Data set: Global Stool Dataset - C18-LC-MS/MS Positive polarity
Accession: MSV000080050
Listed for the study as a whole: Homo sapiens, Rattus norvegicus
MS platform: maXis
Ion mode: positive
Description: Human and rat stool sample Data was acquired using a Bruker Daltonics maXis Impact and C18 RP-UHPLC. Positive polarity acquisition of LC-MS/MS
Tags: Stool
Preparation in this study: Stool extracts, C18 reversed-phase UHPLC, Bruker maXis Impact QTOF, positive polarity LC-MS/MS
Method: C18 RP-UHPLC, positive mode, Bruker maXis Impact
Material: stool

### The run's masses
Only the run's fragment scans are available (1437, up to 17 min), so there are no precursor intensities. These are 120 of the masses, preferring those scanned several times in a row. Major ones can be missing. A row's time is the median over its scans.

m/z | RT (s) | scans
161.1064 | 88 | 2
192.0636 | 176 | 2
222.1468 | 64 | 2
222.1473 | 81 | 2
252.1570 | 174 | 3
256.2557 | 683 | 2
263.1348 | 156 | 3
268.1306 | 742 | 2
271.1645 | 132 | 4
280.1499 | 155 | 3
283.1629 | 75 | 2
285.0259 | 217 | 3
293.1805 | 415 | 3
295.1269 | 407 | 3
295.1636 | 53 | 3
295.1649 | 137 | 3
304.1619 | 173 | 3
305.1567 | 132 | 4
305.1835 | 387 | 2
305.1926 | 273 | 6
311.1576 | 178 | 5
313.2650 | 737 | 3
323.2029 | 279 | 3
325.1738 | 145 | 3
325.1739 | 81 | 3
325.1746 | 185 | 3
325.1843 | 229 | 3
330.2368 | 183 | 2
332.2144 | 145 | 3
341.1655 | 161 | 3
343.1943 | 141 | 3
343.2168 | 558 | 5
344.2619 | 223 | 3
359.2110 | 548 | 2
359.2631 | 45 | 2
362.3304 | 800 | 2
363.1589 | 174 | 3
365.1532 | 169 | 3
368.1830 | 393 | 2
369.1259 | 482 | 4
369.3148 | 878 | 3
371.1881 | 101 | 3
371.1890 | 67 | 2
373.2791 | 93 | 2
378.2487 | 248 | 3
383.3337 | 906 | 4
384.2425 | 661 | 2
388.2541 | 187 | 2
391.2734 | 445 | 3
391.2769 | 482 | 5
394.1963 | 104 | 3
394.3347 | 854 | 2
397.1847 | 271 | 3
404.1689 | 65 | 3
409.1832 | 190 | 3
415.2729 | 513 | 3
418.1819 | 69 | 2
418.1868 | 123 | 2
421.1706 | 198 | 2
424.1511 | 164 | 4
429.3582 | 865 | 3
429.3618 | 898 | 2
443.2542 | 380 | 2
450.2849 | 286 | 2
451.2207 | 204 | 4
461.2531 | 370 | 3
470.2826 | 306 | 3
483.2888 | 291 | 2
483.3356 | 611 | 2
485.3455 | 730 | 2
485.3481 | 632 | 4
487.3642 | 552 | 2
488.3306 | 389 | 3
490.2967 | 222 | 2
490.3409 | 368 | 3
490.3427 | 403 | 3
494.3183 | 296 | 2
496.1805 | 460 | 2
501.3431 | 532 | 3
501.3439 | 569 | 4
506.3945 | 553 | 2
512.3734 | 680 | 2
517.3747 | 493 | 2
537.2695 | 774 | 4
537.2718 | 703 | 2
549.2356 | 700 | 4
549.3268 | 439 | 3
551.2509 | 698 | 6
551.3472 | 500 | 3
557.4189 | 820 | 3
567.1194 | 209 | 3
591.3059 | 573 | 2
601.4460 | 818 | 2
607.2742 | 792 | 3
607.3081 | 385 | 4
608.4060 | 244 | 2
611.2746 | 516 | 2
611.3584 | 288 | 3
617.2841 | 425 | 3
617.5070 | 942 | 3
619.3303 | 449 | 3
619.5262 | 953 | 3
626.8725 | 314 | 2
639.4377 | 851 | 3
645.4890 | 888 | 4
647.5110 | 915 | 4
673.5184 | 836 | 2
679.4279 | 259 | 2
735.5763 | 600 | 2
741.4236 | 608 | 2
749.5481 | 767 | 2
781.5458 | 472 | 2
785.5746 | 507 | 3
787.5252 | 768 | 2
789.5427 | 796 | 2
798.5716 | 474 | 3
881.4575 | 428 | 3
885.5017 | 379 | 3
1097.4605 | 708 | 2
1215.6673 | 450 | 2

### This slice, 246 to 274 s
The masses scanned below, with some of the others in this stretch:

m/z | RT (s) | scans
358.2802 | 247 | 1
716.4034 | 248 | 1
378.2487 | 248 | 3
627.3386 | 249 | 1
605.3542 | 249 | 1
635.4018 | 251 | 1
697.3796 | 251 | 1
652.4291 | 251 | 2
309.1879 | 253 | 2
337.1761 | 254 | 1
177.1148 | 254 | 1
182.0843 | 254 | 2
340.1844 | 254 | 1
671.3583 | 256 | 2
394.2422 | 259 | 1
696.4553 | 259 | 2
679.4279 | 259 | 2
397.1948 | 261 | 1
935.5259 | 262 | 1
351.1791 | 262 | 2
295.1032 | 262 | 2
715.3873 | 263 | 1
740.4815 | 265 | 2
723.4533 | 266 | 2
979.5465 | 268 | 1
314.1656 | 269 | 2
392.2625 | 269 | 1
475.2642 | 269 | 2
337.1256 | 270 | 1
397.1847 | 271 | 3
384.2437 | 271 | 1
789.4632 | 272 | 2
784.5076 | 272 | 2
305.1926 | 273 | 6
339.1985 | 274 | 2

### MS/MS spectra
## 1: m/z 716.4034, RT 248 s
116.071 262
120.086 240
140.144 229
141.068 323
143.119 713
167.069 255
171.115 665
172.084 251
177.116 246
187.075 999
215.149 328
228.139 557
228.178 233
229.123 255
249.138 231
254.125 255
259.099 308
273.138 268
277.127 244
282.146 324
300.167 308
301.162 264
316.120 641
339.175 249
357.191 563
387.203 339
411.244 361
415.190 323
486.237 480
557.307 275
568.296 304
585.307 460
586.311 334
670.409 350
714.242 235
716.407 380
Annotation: Low-mass fragments fit 140.144 C9H18N+, 116.071 C5H10NO2+.

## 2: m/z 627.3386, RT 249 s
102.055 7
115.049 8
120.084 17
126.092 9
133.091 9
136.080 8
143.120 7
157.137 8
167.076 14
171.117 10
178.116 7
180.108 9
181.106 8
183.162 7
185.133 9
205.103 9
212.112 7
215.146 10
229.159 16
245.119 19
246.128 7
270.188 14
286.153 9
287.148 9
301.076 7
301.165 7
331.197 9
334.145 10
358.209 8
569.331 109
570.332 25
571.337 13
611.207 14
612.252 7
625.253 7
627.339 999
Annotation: Low-mass fragments fit 171.117 C13H15+, 115.049 C4H7N2O2+, 102.055 C4H8NO2+.

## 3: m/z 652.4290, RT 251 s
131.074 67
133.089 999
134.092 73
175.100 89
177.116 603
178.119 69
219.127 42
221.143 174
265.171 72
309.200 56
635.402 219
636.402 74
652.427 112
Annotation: Best ion formula, uncertain: C32H62NO12+. This spectrum alone may not be enough to confirm it.
Peak formulas, by exact mass: 635.402 C32H59O12+ loss of NH3; 652.427 C32H62NO12+ precursor

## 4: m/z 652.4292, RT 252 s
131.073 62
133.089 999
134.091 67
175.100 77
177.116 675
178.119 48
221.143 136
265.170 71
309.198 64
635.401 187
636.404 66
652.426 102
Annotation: Best ion formula, uncertain: C32H62NO12+. This spectrum alone may not be enough to confirm it.
Peak formulas, by exact mass: 635.401 C32H59O12+ loss of NH3; 652.426 C32H62NO12+ precursor

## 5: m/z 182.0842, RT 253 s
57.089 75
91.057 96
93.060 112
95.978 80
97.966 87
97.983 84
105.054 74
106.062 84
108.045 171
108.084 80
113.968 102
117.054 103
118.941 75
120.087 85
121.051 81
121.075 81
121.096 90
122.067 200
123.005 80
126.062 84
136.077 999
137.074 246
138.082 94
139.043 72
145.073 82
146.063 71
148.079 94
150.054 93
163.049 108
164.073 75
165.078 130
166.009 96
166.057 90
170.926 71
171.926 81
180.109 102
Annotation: Best ion formula, uncertain: C6H16NO3S+.

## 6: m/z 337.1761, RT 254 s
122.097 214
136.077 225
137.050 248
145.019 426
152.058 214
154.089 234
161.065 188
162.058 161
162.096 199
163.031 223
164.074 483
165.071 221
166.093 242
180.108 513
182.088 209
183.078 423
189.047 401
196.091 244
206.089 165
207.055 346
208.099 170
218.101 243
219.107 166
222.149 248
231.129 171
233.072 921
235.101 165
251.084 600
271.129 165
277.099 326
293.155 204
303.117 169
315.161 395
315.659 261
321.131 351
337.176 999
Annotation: Low-mass fragments fit 122.097 C8H12N+.

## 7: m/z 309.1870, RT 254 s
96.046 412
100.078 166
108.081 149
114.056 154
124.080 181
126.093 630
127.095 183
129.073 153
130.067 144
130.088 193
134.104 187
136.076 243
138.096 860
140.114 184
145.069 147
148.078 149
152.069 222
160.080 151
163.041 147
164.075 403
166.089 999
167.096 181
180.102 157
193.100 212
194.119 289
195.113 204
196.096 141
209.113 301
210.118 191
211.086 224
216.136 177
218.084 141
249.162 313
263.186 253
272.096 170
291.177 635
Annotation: Neutral losses: H2O to 291.177. Low-mass fragments fit 108.081 C7H10N+.

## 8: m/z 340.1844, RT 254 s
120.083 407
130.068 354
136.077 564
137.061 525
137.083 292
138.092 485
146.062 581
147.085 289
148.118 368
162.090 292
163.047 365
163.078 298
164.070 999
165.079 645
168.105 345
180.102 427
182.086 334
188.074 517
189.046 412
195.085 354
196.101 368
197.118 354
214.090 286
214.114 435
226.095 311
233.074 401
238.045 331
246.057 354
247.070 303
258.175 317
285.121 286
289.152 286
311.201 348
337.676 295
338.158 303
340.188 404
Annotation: Low-mass fragments fit 138.092 C8H12NO+, 137.061 C8H9O2+.

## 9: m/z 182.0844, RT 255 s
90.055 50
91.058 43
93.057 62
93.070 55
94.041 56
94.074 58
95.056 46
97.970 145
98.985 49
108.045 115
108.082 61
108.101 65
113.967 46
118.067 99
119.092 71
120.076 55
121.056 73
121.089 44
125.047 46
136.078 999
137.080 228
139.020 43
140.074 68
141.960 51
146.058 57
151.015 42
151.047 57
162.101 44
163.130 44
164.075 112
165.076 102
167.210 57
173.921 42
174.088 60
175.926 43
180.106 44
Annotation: Ion C6H16NO3S+, likely [M+H]+ of C6H15NO3S; structure open.
Peak formulas, by exact mass: 90.055 C3H8NO2+ loss of C3H8OS; 91.058 C4H11S+ loss of C2H5NO3; 118.067 C5H12NS+ loss of CH2O2 + H2O; 136.078 C5H14NOS+ loss of CH2O2

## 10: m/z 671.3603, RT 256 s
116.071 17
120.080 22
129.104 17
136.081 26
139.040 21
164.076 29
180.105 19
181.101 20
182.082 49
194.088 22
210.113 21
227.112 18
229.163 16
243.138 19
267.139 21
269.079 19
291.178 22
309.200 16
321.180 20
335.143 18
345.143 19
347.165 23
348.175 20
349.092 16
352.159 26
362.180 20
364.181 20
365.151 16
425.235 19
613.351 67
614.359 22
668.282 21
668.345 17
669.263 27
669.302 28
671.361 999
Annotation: Low-mass fragments fit 120.080 C8H10N+, 116.071 C5H10NO2+. Commonly read as 120.080 (phenylalanine immonium), though other structures fit.

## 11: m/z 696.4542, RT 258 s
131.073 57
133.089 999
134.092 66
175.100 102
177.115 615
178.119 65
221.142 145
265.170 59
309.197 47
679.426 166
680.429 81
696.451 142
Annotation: Formula candidates: C38H67NO8P+ 0.16. Neutral losses: NH3 to 679.426.

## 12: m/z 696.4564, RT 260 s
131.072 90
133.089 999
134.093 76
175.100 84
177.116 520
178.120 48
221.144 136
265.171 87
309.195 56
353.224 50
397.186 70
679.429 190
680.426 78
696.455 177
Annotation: Best ion formula, uncertain: C34H66NO13+. This spectrum alone may not be enough to confirm it.
Peak formulas, by exact mass: 353.224 C27H29+; 679.429 C34H63O13+ loss of NH3; 696.455 C34H66NO13+ precursor

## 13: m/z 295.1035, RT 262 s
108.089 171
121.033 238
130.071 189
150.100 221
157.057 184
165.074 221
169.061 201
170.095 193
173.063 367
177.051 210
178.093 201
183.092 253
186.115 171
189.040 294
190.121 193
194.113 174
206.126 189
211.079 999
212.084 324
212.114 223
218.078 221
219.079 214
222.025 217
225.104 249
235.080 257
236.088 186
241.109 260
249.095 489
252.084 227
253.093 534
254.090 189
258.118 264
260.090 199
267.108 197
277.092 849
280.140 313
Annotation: Neutral losses: H2O to 277.092, CO to 267.108, C2H2O to 253.093.

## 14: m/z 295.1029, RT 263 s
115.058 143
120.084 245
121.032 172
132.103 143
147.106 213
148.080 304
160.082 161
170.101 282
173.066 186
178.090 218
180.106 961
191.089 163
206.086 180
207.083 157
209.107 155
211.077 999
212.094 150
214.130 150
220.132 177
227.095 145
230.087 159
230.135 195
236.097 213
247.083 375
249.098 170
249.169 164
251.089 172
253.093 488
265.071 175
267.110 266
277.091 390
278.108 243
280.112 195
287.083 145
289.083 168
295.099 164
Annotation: Neutral losses: H2O to 277.091, C2H2O to 253.093, CH2O2 to 249.098.

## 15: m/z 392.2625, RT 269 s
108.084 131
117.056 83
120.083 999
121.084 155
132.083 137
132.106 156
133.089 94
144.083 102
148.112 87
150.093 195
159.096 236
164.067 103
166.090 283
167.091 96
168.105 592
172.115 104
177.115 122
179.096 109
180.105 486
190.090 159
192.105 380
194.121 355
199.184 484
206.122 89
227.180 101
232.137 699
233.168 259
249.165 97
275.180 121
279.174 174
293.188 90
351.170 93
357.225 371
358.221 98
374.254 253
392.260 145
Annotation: Neutral losses: H2O + NH3 to 357.225. Low-mass fragments fit 148.112 C10H14N+.

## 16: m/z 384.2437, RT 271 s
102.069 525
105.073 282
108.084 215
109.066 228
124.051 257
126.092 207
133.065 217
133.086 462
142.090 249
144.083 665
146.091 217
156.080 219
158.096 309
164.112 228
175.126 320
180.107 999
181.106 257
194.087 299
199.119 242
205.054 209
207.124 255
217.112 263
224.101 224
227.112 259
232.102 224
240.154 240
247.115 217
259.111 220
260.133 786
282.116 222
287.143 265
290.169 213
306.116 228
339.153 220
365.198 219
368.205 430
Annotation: Low-mass fragments fit 158.096 C11H12N+, 156.080 C11H10N+, 146.091 C5H12N3O2+.

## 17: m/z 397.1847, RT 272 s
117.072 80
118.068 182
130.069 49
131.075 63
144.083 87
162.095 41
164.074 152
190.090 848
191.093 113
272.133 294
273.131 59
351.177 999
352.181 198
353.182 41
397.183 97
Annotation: Best ion formula, uncertain: C20H29O8+. This spectrum alone may not be enough to confirm it. Much of the strong signal is not assigned to this ion.

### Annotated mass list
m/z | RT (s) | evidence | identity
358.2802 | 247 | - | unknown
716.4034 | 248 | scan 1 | unknown
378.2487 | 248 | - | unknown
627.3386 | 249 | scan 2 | unknown
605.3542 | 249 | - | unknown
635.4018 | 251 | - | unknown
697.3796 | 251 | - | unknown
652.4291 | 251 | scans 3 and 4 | tentatively C32H62NO12+, in a PEG-type series, so probably a contaminant
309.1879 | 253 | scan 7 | unknown
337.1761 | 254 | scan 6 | unknown
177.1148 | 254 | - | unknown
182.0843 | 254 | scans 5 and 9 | probably C6H15NO3S [M+H]+
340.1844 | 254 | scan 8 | unknown
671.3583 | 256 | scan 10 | unknown
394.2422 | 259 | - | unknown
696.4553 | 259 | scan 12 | tentatively C34H66NO13+, in a PEG-type series, so probably a contaminant
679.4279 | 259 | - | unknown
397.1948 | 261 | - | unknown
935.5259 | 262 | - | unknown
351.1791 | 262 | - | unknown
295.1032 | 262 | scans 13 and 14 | unknown
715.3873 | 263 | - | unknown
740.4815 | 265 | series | probably an ethoxylated polymer, one of a series with steps of C2H4O
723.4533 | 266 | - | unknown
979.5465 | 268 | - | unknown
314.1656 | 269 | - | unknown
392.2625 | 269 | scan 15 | unknown
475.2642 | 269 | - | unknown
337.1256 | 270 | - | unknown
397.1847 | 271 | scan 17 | tentatively C20H29O8+ (the spectrum may be mixed)
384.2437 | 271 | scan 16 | unknown
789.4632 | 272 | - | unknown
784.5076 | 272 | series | probably an ethoxylated polymer, one of a series with steps of C2H4O
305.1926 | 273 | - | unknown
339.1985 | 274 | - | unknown